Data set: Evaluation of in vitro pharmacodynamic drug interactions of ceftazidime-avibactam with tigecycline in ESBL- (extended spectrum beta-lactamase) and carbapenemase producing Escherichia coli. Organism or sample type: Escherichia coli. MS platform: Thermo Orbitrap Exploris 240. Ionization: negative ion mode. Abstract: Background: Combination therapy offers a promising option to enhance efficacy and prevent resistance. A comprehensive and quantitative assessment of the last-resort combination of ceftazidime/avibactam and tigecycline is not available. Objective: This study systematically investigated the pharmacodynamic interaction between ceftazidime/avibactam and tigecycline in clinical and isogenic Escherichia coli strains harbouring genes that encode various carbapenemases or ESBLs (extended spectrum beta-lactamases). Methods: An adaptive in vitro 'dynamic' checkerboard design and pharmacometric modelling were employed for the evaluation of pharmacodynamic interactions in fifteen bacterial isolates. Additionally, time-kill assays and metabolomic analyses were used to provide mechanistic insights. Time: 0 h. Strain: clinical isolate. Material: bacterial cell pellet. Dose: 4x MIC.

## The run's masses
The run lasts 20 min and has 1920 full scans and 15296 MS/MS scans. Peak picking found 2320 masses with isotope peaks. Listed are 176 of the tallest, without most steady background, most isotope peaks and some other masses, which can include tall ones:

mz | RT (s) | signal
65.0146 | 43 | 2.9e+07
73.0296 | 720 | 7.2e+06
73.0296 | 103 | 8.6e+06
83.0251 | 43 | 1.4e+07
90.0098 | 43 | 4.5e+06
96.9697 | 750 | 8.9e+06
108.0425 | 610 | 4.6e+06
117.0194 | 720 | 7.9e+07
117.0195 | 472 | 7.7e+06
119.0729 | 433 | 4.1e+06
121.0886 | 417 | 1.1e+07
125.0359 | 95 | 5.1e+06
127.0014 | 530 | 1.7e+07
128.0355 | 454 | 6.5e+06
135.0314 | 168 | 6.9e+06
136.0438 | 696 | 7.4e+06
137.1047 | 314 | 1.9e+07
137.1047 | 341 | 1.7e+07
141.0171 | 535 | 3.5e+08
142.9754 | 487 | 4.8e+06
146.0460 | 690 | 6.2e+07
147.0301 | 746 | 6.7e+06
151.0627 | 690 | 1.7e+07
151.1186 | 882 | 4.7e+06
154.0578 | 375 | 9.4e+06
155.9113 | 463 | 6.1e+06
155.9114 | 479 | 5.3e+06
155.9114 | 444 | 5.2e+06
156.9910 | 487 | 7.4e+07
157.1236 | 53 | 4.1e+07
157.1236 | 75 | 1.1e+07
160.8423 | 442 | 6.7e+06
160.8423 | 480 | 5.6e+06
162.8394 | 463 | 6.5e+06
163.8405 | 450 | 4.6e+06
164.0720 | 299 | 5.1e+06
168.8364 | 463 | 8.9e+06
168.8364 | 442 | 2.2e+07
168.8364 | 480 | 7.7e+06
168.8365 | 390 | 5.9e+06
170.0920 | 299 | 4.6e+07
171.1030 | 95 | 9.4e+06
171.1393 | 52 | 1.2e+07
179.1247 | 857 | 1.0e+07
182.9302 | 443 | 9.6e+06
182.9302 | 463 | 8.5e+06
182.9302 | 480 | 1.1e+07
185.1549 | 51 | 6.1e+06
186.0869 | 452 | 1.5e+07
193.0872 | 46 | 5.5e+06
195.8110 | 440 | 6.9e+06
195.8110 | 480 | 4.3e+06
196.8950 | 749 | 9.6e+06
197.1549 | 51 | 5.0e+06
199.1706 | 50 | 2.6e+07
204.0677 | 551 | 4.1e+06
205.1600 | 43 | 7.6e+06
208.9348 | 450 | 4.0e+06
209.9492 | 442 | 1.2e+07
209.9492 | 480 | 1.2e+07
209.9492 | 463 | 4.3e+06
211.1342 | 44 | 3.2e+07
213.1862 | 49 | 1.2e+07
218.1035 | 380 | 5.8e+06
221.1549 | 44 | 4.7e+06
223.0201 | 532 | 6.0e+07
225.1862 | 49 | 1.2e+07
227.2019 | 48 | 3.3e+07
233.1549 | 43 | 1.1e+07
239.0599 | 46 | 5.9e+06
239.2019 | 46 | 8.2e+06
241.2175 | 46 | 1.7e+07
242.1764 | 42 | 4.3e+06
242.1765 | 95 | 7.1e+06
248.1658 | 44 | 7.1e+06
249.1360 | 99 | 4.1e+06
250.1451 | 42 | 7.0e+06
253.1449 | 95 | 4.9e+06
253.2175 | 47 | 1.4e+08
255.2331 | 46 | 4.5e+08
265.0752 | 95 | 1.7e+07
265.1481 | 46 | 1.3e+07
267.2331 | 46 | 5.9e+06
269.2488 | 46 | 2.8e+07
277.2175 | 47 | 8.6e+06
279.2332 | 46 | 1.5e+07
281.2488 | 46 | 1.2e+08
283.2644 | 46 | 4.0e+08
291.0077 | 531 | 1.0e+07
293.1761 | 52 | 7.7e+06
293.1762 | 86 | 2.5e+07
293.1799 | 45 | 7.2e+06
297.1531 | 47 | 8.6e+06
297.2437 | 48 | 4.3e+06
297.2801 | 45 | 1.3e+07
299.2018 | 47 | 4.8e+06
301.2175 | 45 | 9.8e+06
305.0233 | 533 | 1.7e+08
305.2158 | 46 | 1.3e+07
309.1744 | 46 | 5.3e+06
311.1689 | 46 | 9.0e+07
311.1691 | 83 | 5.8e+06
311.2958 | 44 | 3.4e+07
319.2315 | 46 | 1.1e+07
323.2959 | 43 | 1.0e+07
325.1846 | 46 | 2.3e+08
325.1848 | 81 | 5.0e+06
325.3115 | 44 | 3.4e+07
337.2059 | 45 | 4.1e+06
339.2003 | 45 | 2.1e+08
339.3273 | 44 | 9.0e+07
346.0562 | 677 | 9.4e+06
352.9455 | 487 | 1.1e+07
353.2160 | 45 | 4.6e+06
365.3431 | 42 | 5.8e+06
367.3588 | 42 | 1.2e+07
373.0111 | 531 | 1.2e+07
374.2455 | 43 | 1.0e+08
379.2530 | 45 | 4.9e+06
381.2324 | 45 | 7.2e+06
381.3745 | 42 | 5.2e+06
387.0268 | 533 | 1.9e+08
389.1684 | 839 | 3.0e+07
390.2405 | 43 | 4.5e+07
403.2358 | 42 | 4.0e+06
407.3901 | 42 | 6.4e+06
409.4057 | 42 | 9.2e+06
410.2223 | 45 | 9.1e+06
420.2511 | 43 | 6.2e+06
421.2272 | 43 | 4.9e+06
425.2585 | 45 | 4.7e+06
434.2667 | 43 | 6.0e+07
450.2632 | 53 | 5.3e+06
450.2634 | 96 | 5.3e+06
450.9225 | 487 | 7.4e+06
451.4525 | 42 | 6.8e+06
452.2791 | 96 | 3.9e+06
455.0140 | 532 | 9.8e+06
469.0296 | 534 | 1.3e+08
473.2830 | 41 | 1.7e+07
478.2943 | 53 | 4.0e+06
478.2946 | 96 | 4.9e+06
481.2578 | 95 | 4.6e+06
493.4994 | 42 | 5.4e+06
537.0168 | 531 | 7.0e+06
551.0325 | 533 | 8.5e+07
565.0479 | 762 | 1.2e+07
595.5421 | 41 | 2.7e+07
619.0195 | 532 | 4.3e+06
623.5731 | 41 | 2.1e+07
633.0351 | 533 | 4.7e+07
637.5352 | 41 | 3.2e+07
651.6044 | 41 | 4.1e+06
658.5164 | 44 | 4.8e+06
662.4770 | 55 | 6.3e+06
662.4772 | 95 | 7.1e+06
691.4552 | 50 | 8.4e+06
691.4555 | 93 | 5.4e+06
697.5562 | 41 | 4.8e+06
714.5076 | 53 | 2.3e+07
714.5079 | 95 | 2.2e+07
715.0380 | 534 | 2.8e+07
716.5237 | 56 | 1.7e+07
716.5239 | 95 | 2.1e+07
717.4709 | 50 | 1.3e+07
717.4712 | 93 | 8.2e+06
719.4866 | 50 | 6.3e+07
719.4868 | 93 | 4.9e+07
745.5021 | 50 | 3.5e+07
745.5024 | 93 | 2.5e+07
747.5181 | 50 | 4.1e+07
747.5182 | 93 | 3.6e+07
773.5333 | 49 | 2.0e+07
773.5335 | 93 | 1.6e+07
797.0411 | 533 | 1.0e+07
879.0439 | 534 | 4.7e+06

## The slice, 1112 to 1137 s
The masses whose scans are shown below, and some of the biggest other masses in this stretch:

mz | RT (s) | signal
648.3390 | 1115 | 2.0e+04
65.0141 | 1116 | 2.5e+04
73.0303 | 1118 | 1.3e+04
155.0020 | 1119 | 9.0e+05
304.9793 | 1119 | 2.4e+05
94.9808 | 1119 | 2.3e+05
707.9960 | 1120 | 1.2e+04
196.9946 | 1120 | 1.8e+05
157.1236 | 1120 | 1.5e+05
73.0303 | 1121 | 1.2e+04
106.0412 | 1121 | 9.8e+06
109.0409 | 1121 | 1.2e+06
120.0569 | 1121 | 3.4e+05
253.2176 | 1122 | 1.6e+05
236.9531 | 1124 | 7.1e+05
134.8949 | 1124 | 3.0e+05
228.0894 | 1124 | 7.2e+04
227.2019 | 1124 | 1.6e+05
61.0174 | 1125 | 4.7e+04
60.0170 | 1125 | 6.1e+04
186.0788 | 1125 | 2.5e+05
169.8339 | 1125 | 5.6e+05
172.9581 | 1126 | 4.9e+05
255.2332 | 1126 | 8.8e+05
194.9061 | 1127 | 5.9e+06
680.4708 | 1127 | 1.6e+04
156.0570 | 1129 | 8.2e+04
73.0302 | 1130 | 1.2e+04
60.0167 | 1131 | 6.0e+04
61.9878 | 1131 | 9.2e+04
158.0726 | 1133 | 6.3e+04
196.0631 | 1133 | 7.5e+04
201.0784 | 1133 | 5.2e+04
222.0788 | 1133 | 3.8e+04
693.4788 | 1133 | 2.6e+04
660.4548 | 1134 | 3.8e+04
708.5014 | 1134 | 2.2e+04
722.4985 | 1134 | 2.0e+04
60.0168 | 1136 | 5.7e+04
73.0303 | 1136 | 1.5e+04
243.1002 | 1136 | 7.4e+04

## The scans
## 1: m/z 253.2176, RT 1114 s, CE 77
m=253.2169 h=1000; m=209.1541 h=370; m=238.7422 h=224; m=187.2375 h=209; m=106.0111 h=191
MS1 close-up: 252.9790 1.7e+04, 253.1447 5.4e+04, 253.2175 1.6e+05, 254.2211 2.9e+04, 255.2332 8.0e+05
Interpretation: Ion C16H29O2-, likely [M-H]- of C16H30O2; structure open.

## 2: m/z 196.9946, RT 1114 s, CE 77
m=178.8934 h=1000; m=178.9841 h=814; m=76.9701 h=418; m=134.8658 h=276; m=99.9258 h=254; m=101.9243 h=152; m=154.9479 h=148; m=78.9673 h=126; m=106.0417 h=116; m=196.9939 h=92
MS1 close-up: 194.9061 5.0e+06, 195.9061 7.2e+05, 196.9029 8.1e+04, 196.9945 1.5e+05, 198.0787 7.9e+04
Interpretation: Likely inorganic or metal-containing ion. Confidence 0.80. The spectrum may be mixed.

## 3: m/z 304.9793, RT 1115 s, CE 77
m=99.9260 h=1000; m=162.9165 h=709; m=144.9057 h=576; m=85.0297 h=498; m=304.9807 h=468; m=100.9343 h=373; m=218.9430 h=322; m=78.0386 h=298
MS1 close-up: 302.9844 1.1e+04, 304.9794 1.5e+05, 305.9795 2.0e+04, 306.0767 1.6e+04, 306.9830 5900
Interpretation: Likely inorganic or metal-containing ion. Confidence 0.80.

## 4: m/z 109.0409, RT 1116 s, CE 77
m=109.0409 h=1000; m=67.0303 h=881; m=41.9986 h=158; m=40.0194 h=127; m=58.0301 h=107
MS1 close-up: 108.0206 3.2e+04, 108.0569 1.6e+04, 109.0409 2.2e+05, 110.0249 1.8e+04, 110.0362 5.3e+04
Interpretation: Ion C5H5N2O-, likely [M-H]- of C5H6N2O; structure open. Confidence 0.97.
Ranked candidates for C5H6N2O [M-H]-: 1-(1H-pyrazol-5-yl)ethanone, CC(=O)c1ccn[nH]1 (0.04); 1-(1H-imidazol-5-yl)ethanone, CC(=O)c1cnc[nH]1 (0.04); 1-Acetylimidazole, CC(=O)n1ccnc1 (0.04); something else (0.88)
Fragment ions: 109.0409 precursor; 67.0303 C3H3N2- (loss of C2H2O); 41.9986 CNO- (loss of C4H5N); 40.0194 C2H2N- (loss of C3H3NO)

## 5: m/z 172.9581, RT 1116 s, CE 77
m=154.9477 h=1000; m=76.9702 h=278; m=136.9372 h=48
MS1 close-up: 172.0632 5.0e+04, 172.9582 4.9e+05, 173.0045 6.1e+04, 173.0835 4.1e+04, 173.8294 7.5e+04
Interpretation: Ion formula probably C2H5O5S2-. This scan alone may not settle the call. Confidence 0.87.
Fragment ions: 154.9477 C2H3O4S2- (loss of H2O); 136.9372 C2HO3S2- (loss of 2 H2O); 76.9702 CHO2S- (loss of CH4O3S)

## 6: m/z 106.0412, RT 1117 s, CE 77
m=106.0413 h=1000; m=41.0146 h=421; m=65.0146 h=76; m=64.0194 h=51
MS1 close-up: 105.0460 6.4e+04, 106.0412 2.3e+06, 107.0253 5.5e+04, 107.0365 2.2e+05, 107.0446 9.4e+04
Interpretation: Ion C5H4N3-, likely [M-H]- of C5H5N3; structure open. Confidence 0.90.
Ranked candidates for C5H5N3 [M-H]-: 5-ethynyl-1H-imidazol-2-amine, C#Cc1cnc(N)[nH]1 (0.10); CC(CC#N)=NC#N (in silico) (0.04); something else (0.86)
Fragment ions: 106.0413 precursor; 65.0146 C3HN2- (loss of C2H3N); 64.0194 C4H2N- (loss of CH2N2)

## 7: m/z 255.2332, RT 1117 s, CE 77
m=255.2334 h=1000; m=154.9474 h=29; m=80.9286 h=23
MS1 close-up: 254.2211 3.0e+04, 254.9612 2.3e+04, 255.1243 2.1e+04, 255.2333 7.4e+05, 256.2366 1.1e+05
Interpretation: The ion is C16H31O2-. This scan alone may not settle the call.

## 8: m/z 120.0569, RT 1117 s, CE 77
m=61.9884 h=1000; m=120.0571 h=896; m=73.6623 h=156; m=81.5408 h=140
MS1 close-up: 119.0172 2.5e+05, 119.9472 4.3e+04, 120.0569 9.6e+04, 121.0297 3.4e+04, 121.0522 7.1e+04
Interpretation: The ion is C6H6N3-. This scan alone may not settle the call. Much of the strong signal is not assigned to this ion.

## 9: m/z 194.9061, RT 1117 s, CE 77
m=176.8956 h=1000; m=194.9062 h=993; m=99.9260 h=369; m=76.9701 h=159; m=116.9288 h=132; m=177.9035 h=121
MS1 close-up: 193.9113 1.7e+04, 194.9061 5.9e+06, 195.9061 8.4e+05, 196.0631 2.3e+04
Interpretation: Likely inorganic or metal-containing ion. Confidence 0.80.

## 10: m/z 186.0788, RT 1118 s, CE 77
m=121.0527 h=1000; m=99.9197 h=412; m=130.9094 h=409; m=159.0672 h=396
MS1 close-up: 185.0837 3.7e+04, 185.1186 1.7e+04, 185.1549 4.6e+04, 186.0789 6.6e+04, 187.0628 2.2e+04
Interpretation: Ion C9H8N5-, likely [M-H]- of C9H9N5; structure open. Confidence 0.75.
Ranked candidates for C9H9N5 [M-H]-: Cc1cc(N)n2nc(C)c(C#N)c2n1 (0.10); 2-(2,7-diamino-1H-benzimidazol-4-yl)acetonitrile, N#CCc1ccc(N)c2[nH]c(N)nc12 (0.04); something else (0.86)
Fragment ions: 159.0672 C8H7N4- (loss of HCN); 121.0527 C5H5N4- (loss of C4H3N)

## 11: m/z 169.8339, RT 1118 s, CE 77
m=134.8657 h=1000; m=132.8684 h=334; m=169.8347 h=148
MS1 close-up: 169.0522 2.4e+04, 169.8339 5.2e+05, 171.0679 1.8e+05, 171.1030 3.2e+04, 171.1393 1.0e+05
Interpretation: Likely inorganic or metal-containing ion. This scan alone may not settle the call. Confidence 0.78.

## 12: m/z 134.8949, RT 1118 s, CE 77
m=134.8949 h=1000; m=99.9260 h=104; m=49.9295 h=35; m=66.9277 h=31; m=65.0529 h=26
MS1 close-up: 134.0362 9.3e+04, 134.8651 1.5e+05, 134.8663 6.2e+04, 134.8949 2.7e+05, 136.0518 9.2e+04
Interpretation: Likely inorganic or metal-containing ion. Confidence 0.65. The spectrum may be mixed.

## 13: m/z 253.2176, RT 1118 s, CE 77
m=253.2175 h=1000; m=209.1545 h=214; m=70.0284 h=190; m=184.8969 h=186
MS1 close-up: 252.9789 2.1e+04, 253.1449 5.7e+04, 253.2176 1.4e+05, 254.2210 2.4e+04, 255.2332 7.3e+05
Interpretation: Ion C16H29O2-, likely [M-H]- of C16H30O2; structure open.

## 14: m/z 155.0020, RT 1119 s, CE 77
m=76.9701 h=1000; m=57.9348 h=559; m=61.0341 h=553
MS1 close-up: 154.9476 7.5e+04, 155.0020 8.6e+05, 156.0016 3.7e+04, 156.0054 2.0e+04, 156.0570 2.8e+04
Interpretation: Ion formula probably C3H7O5S-.

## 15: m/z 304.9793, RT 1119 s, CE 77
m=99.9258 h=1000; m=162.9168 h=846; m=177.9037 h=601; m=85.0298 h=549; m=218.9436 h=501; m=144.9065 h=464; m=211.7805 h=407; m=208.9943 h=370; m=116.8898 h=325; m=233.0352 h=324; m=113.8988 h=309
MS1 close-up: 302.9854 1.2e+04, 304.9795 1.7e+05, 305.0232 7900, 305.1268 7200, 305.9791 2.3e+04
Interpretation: Likely inorganic or metal-containing ion. Confidence 0.80.

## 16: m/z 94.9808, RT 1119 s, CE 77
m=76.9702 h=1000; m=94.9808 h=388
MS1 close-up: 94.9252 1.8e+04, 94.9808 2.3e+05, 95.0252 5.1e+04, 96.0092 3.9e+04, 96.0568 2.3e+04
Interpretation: Ion CH3O3S-, likely [M-H]- of CH4O3S; structure open. This scan alone may not settle the call. Confidence 0.71.
Ranked candidates for CH4O3S [M-H]-: Methanesulfonic acid, CS(=O)(=O)O (0.29); C=S(=O)(O)O (0.05); hydroxymethanesulfinic acid, O=S(O)CO (0.03); something else (0.63)
Fragment ions: 94.9808 precursor; 76.9702 CHO2S- (loss of H2O)

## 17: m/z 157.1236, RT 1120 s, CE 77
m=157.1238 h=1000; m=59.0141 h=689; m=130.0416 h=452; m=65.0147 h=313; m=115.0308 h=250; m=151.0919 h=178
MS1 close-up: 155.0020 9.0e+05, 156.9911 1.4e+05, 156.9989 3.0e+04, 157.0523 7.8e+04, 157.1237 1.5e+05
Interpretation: Ion C9H17O2-, likely [M-H]- of C9H18O2; structure open. The spectrum may be mixed.

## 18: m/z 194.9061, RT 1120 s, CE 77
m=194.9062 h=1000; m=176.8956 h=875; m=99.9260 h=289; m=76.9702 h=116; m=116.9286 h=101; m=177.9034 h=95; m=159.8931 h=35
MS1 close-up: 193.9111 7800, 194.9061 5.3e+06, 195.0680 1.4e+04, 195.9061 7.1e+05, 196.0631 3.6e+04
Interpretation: Likely inorganic or metal-containing ion. Confidence 0.80.

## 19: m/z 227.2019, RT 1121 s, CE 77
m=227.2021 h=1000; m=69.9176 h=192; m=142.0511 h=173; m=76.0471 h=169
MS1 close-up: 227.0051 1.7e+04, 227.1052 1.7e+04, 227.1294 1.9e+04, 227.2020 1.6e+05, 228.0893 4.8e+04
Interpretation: The ion is C14H27O2-.

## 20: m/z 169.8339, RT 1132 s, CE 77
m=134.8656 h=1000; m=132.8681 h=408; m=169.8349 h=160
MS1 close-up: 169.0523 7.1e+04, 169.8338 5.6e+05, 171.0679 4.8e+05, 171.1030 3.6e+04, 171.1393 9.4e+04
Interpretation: Likely inorganic or metal-containing ion. This scan alone may not settle the call. Confidence 0.78.

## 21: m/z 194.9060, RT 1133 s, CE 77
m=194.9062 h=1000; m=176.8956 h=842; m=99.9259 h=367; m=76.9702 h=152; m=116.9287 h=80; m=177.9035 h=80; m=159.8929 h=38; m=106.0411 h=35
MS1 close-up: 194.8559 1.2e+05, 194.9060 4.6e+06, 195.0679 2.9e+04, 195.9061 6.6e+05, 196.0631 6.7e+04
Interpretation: Likely inorganic or metal-containing ion. Confidence 0.80.

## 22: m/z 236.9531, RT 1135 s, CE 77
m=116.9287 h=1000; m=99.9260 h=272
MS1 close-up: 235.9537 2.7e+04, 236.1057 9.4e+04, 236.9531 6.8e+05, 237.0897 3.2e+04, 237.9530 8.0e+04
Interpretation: Likely inorganic or metal-containing ion. This scan alone may not settle the call. Confidence 0.78.

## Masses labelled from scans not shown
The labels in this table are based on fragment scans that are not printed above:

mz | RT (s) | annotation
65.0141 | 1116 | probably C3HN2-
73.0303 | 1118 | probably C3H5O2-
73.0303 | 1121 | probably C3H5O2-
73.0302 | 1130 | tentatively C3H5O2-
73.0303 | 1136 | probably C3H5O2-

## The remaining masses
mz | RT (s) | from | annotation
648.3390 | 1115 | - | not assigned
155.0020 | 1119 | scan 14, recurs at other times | tentatively C3H7O5S- (perhaps background, or a peak's tail)
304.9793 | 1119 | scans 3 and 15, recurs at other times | probably an inorganic or metal-containing ion (perhaps background, or a peak's tail)
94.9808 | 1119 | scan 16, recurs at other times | probably CH4O3S [M-H]- (perhaps background, or a peak's tail)
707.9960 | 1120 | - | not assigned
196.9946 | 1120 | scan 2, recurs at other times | probably an inorganic or metal-containing ion (perhaps background, or a peak's tail)
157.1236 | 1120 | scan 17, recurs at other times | probably C9H18O2 [M-H]- (the spectrum may be mixed) (perhaps background, or a peak's tail)
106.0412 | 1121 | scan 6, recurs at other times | probably C5H5N3 [M-H]- (perhaps background, or a peak's tail)
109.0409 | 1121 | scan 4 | probably C5H6N2O [M-H]-
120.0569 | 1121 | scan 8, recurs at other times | probably C6H6N3- (the spectrum may be mixed) (perhaps background, or a peak's tail)
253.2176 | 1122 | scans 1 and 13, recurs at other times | probably C16H30O2 [M-H]- (perhaps background, or a peak's tail)
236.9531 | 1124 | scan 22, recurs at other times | probably an inorganic or metal-containing ion (perhaps background, or a peak's tail)
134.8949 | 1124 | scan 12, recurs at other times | probably an inorganic or metal-containing ion (perhaps background, or a peak's tail)
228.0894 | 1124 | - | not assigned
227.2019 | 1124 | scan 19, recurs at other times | probably C14H27O2- (perhaps background, or a peak's tail)
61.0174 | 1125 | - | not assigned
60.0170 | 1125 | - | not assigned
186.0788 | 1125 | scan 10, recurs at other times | probably C9H9N5 [M-H]- (perhaps background, or a peak's tail)
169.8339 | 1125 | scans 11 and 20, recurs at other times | probably an inorganic or metal-containing ion (perhaps background, or a peak's tail)
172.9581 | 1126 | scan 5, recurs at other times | tentatively C2H5O5S2- (perhaps background, or a peak's tail)
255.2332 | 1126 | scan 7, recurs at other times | probably C16H31O2- (perhaps background, or a peak's tail)
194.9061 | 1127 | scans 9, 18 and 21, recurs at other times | probably an inorganic or metal-containing ion (perhaps background, or a peak's tail)
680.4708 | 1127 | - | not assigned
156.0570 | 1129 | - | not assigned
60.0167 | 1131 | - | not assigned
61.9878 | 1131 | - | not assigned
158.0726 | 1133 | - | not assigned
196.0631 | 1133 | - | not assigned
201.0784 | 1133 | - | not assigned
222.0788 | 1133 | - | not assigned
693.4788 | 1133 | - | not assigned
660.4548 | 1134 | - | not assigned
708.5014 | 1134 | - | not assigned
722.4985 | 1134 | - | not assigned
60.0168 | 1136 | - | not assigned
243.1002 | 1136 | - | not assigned